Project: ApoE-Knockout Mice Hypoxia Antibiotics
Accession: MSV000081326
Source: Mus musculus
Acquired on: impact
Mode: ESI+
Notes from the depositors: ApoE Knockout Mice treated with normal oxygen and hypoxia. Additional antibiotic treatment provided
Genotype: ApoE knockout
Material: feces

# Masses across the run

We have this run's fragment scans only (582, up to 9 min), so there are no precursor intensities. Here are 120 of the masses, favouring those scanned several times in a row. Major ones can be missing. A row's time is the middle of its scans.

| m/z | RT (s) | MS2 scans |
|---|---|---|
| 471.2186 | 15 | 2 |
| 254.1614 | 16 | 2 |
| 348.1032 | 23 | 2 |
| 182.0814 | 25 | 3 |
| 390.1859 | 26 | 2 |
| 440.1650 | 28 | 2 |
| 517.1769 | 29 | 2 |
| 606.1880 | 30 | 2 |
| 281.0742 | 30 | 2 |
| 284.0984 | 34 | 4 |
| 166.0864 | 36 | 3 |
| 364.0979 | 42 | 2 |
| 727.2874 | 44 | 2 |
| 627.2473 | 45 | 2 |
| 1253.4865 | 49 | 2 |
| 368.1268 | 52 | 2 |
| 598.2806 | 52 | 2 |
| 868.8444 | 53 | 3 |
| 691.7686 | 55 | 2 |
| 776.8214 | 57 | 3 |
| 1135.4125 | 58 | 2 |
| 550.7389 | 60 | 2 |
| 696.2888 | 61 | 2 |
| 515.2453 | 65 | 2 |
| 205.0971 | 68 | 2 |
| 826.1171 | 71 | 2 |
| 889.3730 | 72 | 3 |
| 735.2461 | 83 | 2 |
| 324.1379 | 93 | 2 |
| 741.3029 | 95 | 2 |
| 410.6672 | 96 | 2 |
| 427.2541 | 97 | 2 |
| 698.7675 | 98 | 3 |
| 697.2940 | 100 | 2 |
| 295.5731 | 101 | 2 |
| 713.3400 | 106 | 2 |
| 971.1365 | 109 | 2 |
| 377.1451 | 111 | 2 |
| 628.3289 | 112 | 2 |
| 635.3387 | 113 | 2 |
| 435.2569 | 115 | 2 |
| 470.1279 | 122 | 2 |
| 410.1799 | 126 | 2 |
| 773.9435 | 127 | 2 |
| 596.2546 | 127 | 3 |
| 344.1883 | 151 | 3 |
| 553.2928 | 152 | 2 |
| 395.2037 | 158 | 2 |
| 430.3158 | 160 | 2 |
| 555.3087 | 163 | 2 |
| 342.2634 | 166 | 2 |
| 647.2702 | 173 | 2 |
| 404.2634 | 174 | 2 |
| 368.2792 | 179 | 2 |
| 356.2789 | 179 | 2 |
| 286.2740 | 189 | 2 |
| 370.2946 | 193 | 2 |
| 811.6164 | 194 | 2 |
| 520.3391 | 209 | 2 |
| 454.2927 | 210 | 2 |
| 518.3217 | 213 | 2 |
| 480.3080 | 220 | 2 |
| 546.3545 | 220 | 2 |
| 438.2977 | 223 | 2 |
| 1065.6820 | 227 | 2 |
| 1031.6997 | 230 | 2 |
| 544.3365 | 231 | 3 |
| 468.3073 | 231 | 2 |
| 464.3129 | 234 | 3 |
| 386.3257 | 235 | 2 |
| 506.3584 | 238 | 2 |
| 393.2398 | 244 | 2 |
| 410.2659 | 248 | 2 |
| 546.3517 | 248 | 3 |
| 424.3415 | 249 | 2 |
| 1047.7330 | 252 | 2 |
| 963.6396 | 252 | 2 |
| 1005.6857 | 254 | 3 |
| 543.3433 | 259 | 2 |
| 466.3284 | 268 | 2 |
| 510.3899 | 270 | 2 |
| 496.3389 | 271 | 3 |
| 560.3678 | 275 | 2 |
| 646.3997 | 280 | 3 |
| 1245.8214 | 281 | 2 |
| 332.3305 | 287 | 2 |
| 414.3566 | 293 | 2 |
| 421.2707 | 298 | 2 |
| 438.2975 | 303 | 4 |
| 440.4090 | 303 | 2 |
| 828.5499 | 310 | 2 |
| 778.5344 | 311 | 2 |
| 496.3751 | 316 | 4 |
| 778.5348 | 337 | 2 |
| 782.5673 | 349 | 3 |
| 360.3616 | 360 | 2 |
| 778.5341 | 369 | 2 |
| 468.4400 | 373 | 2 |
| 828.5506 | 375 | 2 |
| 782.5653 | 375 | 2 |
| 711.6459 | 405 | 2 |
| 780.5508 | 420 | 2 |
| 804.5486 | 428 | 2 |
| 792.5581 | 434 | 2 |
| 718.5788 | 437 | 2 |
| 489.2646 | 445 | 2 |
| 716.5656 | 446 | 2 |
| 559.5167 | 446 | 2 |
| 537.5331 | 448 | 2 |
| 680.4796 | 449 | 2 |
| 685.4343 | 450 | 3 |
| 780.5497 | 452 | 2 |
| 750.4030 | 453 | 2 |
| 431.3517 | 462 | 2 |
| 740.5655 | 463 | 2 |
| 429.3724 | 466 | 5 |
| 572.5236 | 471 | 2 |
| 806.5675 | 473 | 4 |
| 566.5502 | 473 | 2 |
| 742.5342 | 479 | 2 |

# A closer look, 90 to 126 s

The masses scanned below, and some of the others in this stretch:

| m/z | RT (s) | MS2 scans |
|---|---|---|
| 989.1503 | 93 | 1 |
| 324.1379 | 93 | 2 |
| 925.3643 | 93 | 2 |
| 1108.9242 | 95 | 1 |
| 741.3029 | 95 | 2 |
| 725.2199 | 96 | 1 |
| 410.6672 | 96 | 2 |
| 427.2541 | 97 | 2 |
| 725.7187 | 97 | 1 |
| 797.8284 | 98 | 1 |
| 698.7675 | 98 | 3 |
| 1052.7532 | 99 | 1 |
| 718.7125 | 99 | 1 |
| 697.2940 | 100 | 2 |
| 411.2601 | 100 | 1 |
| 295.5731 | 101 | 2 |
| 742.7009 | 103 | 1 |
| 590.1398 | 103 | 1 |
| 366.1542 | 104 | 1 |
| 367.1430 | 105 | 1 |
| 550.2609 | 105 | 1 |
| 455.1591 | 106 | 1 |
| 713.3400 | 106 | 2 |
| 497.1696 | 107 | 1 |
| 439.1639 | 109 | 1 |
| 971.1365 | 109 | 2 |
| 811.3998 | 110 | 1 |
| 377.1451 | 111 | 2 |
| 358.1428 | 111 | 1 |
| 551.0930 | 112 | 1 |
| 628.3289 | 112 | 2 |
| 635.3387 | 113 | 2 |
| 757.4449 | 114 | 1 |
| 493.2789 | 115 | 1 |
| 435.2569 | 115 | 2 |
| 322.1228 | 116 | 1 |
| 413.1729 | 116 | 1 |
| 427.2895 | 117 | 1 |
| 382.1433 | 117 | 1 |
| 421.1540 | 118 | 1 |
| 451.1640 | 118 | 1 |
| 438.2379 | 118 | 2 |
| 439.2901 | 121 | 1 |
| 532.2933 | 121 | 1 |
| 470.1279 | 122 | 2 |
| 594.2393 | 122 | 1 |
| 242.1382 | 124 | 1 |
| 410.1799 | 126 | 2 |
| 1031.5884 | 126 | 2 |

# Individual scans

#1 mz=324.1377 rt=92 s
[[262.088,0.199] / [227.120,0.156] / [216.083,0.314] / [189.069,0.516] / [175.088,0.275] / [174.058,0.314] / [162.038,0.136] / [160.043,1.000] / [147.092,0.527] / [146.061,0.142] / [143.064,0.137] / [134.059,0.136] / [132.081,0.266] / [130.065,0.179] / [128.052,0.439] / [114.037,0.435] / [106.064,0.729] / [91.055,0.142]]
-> Likely CC1(C)SC(CNC(=O)C(N)c2ccccc2)NC1C(=O)O (C15H21N3O3S, [M+H]+). Confidence 0.77.
Candidates for C15H21N3O3S [M+H]+, with the chance of each: CC1(C)SC(CNC(=O)C(N)c2ccccc2)NC1C(=O)O (0.77); something else (0.23)
Peaks: 91.055 C7H7+ benzyl/tropylium; 106.064 C7H8N+ (*C(N)c1ccccc1); 114.037 C5H8NS+; 128.052 C6H10NS+; 130.065 C9H8N+; 132.081 C9H10N+; 134.059 C8H8NO+ (*C(=O)C(N)c1ccccc1); 143.064 C6H11N2S+; 147.092 C9H11N2+; 160.043 C6H10NO2S+ (*C1NC(C(=O)O)C(C)(C)S1); 162.038 C9H8NS+; 174.058 C7H12NO2S+ (*CC1NC(C(=O)O)C(C)(C)S1); 175.088 C10H11N2O+; 189.069 C7H13N2O2S+ (*NCC1NC(C(=O)O)C(C)(C)S1); 216.083 C13H14NS+; 227.120 C11H19N2OS+ (C4H3NO2 lost); 262.088 C14H16NO2S+ (CH6N2O lost)

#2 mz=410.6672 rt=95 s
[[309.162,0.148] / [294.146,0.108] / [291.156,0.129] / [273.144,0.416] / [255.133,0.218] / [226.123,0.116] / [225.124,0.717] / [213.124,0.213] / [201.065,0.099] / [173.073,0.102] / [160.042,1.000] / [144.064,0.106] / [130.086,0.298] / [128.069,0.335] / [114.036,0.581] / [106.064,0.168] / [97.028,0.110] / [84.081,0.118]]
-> Small ions: 84.081 C5H10N+. Formula: undetermined. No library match.

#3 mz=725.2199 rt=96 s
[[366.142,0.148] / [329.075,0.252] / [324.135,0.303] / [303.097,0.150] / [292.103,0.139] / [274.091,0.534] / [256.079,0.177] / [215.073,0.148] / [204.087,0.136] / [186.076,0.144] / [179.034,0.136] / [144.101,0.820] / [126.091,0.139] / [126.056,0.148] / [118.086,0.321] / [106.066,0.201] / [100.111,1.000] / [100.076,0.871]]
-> Small ions: 118.086 C5H12NO2+, 100.111 C6H14N+, 100.076 C5H10NO+. Formula: undetermined. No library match.

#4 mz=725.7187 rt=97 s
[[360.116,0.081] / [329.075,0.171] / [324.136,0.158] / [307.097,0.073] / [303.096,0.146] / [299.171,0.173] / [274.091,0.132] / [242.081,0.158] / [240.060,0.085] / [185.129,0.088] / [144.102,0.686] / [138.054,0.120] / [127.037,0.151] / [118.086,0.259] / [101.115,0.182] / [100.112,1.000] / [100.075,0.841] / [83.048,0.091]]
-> Small ions: 118.086 C5H12NO2+, 100.112 C6H14N+. Formula: undetermined. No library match.

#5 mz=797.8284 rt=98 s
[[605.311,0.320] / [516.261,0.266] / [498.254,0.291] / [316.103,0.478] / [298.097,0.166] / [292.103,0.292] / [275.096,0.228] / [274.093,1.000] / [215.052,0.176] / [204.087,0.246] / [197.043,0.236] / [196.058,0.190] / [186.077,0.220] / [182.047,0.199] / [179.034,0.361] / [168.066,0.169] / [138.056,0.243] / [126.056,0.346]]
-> Small ions: 138.056 C7H8NO2+, 126.056 C6H8NO2+. Formula: undetermined. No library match.

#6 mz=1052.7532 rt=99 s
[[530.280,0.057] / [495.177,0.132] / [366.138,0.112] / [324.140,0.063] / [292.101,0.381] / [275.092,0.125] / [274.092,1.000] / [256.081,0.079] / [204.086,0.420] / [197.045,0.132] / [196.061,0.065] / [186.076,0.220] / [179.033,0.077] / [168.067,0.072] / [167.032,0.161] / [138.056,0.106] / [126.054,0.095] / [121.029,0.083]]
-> Small ions: 138.056 C7H8NO2+. Formula: undetermined. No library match.

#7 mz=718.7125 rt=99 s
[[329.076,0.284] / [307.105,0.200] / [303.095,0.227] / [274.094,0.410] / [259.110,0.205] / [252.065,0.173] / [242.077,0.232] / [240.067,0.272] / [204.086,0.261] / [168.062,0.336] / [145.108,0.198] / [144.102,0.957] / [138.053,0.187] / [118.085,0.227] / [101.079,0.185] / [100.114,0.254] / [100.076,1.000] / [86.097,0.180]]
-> Small ions: 118.085 C5H12NO2+, 86.097 C5H12N+. Possible markers: 86.097 (leucine or isoleucine immonium). Formula: undetermined. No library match.

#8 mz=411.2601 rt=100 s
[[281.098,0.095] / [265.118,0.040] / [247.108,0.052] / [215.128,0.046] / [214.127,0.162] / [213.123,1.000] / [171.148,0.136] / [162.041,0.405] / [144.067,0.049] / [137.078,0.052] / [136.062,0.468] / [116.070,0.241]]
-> Tentatively CC(C)C(N)C(=O)NC(C(=O)N1CCCC1C(=O)N1CCCC1C(=O)O)C(C)C or a related isomer (C20H34N4O5, [M+H]+). Confidence 0.61.
Peaks: 116.070 C5H10NO2+; 171.148 C9H19N2O+; 213.123 C10H17N2O3+; 265.118 C13H17N2O4+

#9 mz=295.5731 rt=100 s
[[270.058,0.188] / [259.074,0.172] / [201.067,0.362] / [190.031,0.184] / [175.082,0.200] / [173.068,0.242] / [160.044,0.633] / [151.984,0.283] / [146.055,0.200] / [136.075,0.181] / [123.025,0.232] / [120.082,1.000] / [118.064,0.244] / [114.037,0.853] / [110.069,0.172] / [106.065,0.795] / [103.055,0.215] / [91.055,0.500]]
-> Small ions: 91.055 C7H7+. Possible markers: 91.055 (benzyl or tropylium). Formula: undetermined. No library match.

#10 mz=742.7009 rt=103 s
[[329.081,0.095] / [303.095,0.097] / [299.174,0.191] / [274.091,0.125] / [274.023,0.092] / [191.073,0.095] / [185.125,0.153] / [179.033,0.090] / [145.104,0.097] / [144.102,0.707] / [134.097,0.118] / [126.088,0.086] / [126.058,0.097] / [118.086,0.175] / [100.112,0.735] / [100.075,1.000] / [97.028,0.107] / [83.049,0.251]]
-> Small ions: 134.097 C9H12N+, 118.086 C5H12NO2+, 100.112 C6H14N+. Formula: undetermined. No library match.

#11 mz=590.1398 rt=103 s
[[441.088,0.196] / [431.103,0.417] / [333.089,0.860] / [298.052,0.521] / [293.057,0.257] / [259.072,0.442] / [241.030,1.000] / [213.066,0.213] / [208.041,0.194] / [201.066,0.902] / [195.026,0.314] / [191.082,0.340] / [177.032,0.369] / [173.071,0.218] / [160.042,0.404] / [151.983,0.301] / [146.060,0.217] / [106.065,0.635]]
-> Likely formula C22H31N5O8S3 ([M+H]+, ion C22H32N5O8S3+). Confidence 0.82.
Candidates for C22H31N5O8S3 [M+H]+, with the chance of each: CC1(C)SC(C(NC(=O)C(N)c2ccccc2)C(=O)NC(CSSCC(N)C(=O)O)C(=O)O)NC1C(=O)O (in silico) (0.21); something else (0.79)
Peaks: 106.065 C7H8N+; 146.060 C9H8NO+; 160.042 C6H10NO2S+; 173.071 C10H9N2O+; 191.082 C10H11N2O2+; 208.041 C10H10NO2S+

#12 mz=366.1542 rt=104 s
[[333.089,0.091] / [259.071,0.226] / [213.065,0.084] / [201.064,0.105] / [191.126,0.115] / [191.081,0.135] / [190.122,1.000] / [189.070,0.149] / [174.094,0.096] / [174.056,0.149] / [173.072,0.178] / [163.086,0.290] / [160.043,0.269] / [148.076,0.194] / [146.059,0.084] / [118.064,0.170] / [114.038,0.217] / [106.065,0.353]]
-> Tentatively CC(C)CC1=CC2C(OC(=O)C3OC(O)(CO)C(O)C3O)=CN=C2C=C1 or a related isomer (C18H23NO7, [M+H]+). Confidence 0.61.
Peaks: 106.065 C7H8N+; 118.064 C8H8N+; 146.059 C9H8NO+; 148.076 C9H10NO+; 189.070 C15H9+; 190.122 C12H16NO+

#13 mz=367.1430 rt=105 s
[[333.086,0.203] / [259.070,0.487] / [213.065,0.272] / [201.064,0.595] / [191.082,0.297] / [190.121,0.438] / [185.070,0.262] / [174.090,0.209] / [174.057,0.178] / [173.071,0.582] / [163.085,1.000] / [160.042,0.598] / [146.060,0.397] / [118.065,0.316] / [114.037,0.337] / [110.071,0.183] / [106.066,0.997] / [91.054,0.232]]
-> Ion formula probably C16H23N4O4S+. Confidence 0.58.
Candidates, with the chance of each: Ampicillin, CC1(C)SC2C(NC(=O)C(N)c3ccccc3)C(=O)N2C1C(=O)O as [M+NH4]+ (0.22); CC1(C)SC(C(NC(=O)C(N)c2ccccc2)C(N)=O)NC1C(=O)O as [M+H]+ (in silico) (0.08); something else (0.70)
Peaks: 91.054 C7H7+; 106.066 C7H8N+; 110.071 C5H8N3+; 114.037 C5H8NS+; 118.065 C8H8N+; 146.060 C9H8NO+; 160.042 C6H10NO2S+; 163.085 C9H11N2O+; 173.071 C10H9N2O+; 191.082 C10H11N2O2+; 259.070 C13H11N2O4+

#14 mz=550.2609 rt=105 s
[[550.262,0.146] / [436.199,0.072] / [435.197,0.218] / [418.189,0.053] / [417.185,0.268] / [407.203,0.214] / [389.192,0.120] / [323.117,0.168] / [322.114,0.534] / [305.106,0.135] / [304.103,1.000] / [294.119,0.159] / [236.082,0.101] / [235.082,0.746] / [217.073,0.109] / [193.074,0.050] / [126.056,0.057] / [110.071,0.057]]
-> Likely formula C24H35N7O8 ([M+H]+, ion C24H36N7O8+). A better scan would help confirm this. Confidence 0.80.
Peaks: 110.071 C5H8N3+; 193.074 C13H9N2+; 236.082 C14H10N3O+; 322.114 C13H16N5O5+; 417.185 C19H25N6O5+; 550.262 C24H36N7O8+ precursor

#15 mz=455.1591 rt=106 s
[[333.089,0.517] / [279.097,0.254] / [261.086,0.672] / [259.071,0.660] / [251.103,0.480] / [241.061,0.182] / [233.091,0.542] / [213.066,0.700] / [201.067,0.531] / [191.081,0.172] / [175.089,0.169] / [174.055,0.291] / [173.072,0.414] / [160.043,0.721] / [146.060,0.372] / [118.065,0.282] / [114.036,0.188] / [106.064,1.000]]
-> Likely formula C19H26N4O7S ([M+H]+, ion C19H27N4O7S+). Confidence 0.82.
Candidates for C19H26N4O7S [M+H]+, with the chance of each: CC1(C)SC(C(NC(=O)C(N)c2ccccc2)C(=O)NC(CO)C(=O)O)NC1C(=O)O (in silico) (0.15); something else (0.85)
Peaks: 106.064 C7H8N+; 114.036 C5H8NS+; 118.065 C8H8N+; 146.060 C9H8NO+; 160.043 C6H10NO2S+; 173.072 C10H9N2O+; 174.055 C10H8NO2+; 175.089 C7H15N2OS+; 191.081 C10H11N2O2+; 201.067 C11H9N2O2+; 233.091 C12H13N2O3+; 251.103 C12H15N2O4+; 333.089 C16H17N2O4S+

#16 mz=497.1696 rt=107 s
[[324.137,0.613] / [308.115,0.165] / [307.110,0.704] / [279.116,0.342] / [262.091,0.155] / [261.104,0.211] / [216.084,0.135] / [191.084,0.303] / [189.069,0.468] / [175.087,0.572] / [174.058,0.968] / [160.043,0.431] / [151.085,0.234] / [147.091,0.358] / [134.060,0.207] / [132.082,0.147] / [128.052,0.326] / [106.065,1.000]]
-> Probably not a sample metabolite as such: calcium adduct ion, CaC17H35N3O9S+. Confidence 0.57.

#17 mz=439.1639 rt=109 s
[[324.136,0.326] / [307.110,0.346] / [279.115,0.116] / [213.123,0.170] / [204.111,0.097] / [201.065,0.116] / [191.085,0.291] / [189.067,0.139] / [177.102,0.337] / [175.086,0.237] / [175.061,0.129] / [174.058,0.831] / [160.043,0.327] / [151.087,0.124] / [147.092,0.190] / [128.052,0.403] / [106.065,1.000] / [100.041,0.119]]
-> Likely formula C19H26N4O6S ([M+H]+, ion C19H27N4O6S+). A better scan would help confirm this. Confidence 0.85.
Peaks: 106.065 C7H8N+; 128.052 C6H10NS+; 147.092 C9H11N2+; 151.087 C8H11N2O+; 160.043 C6H10NO2S+; 174.058 C7H12NO2S+; 175.086 C10H11N2O+; 177.102 C10H13N2O+; 189.067 C10H9N2O2+; 204.111 C11H14N3O+; 213.123 C10H17N2O3+; 279.115 C14H19N2O2S+

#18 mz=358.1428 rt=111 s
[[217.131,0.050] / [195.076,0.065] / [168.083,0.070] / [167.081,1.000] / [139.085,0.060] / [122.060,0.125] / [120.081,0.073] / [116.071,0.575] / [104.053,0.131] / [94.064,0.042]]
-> Likely formula C15H23N3O5S ([M+H]+, ion C15H24N3O5S+). Confidence 0.83.
Candidates, with the chance of each: CSCCC(NC(=O)C1CCC(=O)N1)C(=O)N1CCCC1C(=O)O as [M+H]+ (in silico) (0.20); Glu-Met-Pro, CSCCC(NC(=O)C(N)CCC(=O)O)C(=O)N1CCCC1C(=O)O as [M+H-H2O]+ (0.04); something else (0.76)
Peaks: 94.064 C6H8N+; 104.053 C4H10NS+; 116.071 C5H10NO2+; 120.081 C8H10N+; 122.060 C7H8NO+; 139.085 C7H11N2O+; 167.081 C8H11N2O2+; 195.076 C9H11N2O3+; 217.131 C13H17N2O+

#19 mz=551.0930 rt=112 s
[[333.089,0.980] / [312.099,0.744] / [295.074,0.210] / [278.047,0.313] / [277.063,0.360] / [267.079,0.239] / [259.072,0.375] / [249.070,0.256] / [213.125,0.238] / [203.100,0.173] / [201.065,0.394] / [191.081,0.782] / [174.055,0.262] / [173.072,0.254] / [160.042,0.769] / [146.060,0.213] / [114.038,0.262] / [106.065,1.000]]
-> Small ions: 106.065 C7H8N+. Formula: undetermined. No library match.

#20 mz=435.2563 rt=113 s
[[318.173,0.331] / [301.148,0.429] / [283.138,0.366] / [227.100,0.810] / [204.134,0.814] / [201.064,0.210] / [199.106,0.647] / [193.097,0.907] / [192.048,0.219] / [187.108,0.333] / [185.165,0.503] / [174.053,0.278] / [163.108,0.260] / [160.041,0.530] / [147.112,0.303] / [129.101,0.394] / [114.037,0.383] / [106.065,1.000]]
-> Ion formula probably C22H35N4O5+. A better scan would help confirm this. Confidence 0.60.
Peaks: 106.065 C7H8N+; 129.101 C6H13N2O+; 147.112 C6H15N2O2+; 163.108 C6H15N2O3+; 185.165 C10H21N2O+; 187.108 C8H15N2O3+; 193.097 C10H13N2O2+; 199.106 C9H15N2O3+; 201.064 C11H9N2O2+; 204.134 C8H18N3O3+; 227.100 C10H15N2O4+; 283.138 C12H19N4O4+; 301.148 C12H21N4O5+

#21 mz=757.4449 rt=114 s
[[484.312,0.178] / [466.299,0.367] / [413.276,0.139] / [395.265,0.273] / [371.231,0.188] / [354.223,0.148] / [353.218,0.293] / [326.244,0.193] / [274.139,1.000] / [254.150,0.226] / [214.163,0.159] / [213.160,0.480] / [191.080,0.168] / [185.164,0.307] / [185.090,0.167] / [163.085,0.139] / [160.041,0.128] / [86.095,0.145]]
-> Small ions: 86.095 C5H12N+. Formula: undetermined. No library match.

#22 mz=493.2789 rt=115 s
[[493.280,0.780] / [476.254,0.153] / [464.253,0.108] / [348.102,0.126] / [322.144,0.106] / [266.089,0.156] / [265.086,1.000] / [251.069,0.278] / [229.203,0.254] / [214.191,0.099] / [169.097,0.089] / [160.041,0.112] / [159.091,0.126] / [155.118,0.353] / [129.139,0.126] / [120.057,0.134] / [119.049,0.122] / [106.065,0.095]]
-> Likely formula C28H36N4O4 ([M+H]+, ion C28H37N4O4+). Confidence 0.90.
Candidates for C28H36N4O4 [M+H]+, with the chance of each: O=C1C2c3cc(ccc3OC2c2ccc(O)cc2)C2CC(O)=NCCCN1CCCCNCCCN2 (0.27); O=C1CC2NCCCNCCCCN(CCCN1)C(=O)C=Cc1ccc(O)c(c1)Oc1ccc2cc1 (0.15); O=C1CC2NCCCNCCCCN(CCCN1)C(=O)C1c3c(cccc32)OC1c1ccc(O)cc1 (0.14); something else (0.44)
Peaks: 106.065 C7H8N+; 119.049 C8H7O+; 129.139 C7H17N2+; 155.118 C8H15N2O+; 159.091 C10H11N2+; 169.097 C8H13N2O2+; 214.191 C11H24N3O+; 251.069 C16H11O3+; 265.086 C17H13O3+; 322.144 C20H20NO3+; 464.253 C27H34N3O4+ (CH3N lost); 476.254 C28H34N3O4+ (NH3 lost); 493.280 C28H37N4O4+ precursor

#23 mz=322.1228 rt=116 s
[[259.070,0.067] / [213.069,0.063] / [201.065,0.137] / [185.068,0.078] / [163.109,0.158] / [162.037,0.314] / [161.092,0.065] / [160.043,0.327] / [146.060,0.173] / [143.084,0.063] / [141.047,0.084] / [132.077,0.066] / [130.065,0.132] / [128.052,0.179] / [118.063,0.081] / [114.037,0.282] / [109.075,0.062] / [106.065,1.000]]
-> Likely formula C15H19N3O3S ([M+H]+, ion C15H20N3O3S+). Confidence 0.86.
Peaks: 106.065 C7H8N+; 109.075 C6H9N2+; 114.037 C5H8NS+; 128.052 C6H10NS+; 130.065 C9H8N+; 132.077 C4H10N3O2+; 141.047 C6H9N2S+; 146.060 C9H8NO+; 160.043 C6H10NO2S+; 161.092 C6H13N2O3+; 162.037 C9H8NS+; 201.065 C11H9N2O2+; 213.069 C9H13N2O2S+

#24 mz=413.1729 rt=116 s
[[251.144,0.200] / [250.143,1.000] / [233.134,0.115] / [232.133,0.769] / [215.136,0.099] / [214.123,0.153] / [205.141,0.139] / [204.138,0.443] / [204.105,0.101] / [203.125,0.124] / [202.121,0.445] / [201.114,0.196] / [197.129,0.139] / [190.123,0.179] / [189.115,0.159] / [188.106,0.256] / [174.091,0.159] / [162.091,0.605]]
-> Ion formula probably C19H29N2O6S+. A better scan would help confirm this. Confidence 0.76.
Peaks: 162.091 C10H12NO+; 174.091 C11H12NO+; 188.106 C12H14NO+; 190.123 C12H16NO+; 197.129 C10H17N2O2+; 202.121 C13H16NO+; 204.105 C9H18NO2S+; 204.138 C13H18NO+; 214.123 C14H16NO+; 232.133 C14H18NO2+; 250.143 C14H20NO3+

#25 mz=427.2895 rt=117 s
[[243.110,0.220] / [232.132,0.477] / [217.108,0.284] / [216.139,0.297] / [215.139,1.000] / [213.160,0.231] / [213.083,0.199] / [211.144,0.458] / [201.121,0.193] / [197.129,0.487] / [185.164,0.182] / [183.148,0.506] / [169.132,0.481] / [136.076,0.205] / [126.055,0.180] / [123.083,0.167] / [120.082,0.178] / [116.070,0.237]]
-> Likely formula C21H38N4O5 ([M+H]+, ion C21H39N4O5+). A better scan would help confirm this. Confidence 0.92.
Candidates for C21H38N4O5 [M+H]+, with the chance of each: CC(C)CC(NC(=O)C(N)C(C)C)C(=O)N1CCCC1C(=O)NC(C(=O)O)C(C)C (0.29); CCC(C)C(NC(=O)C(N)C(C)C)C(=O)N1CCCC1C(=O)NC(C(=O)O)C(C)C (in silico) (0.05); CC(C)CC(N)C(=O)NC(C(=O)N1CCCC1C(=O)NC(C(=O)O)C(C)C)C(C)C (in silico) (0.03); CCC(C)C(N)C(=O)NC(C(=O)N1CCCC1C(=O)NC(C(=O)O)C(C)C)C(C)C (in silico) (0.03); something else (0.60)
Peaks: 116.070 C5H10NO2+; 126.055 C6H8NO2+; 136.076 C8H10NO+; 169.132 C9H17N2O+; 183.148 C10H19N2O+; 185.164 C10H21N2O+; 197.129 C10H17N2O2+; 211.144 C11H19N2O2+; 213.160 C11H21N2O2+; 215.139 C10H19N2O3+; 232.132 C14H18NO2+

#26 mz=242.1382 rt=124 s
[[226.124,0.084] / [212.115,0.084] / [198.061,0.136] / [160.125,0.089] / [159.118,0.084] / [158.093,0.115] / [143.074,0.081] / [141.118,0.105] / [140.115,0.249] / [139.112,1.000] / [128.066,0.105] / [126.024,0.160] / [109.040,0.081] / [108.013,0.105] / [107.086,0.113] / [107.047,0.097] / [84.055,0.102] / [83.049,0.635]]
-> Ion formula probably C12H20NO4+. Confidence 0.86.
Peaks: 83.049 C5H7O+; 107.086 C8H11+; 139.112 C9H15O+

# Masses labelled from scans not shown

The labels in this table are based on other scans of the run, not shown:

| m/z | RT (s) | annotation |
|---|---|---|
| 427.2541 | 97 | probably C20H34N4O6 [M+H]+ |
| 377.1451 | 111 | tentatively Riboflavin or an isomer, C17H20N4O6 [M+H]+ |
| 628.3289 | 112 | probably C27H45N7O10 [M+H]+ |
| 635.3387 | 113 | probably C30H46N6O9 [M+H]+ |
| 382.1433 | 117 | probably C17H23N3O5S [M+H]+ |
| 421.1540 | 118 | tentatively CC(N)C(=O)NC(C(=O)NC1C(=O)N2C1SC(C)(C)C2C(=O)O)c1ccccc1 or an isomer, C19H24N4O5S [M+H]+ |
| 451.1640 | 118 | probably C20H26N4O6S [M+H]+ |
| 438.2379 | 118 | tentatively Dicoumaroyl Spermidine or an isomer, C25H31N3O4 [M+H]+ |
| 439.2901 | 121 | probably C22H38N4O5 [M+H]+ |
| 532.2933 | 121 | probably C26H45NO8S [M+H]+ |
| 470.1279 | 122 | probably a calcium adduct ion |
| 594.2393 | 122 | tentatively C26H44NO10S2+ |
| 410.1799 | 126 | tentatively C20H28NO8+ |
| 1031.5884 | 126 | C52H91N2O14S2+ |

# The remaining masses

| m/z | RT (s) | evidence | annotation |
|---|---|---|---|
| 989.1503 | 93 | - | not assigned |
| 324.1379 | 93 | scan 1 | likely CC1(C)SC(CNC(=O)C(N)c2ccccc2)NC1C(=O)O, C15H21N3O3S [M+H]+ |
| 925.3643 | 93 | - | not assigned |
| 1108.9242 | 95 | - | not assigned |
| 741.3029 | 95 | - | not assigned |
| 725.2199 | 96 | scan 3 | not assigned |
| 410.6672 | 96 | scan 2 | not assigned |
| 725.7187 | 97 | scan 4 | not assigned |
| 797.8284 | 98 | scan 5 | not assigned |
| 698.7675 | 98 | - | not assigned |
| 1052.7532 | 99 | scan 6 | not assigned |
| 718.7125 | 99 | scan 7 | not assigned |
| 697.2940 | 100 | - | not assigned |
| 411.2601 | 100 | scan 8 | tentatively CC(C)C(N)C(=O)NC(C(=O)N1CCCC1C(=O)N1CCCC1C(=O)O)C(C)C or an isomer, C20H34N4O5 [M+H]+ |
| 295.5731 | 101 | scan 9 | not assigned |
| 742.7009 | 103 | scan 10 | not assigned |
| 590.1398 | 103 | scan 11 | probably C22H31N5O8S3 [M+H]+ |
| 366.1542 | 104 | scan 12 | tentatively CC(C)CC1=CC2C(OC(=O)C3OC(O)(CO)C(O)C3O)=CN=C2C=C1 or an isomer, C18H23NO7 [M+H]+ |
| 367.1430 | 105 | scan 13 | tentatively C16H23N4O4S+ |
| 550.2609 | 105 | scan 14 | probably C24H35N7O8 [M+H]+ |
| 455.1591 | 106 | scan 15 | probably C19H26N4O7S [M+H]+ |
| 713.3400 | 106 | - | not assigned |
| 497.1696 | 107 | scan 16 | probably a calcium adduct ion |
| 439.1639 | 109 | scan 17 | probably C19H26N4O6S [M+H]+ |
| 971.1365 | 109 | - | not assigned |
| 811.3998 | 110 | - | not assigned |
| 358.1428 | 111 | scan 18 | probably C15H23N3O5S [M+H]+ |
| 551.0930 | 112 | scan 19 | not assigned |
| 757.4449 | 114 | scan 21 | not assigned |
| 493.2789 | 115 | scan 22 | probably C28H36N4O4 [M+H]+ |
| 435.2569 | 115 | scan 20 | tentatively C22H35N4O5+ |
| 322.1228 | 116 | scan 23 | probably C15H19N3O3S [M+H]+ |
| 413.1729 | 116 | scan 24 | tentatively C19H29N2O6S+ |
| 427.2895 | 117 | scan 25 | probably C21H38N4O5 [M+H]+ |
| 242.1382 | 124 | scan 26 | tentatively C12H20NO4+ |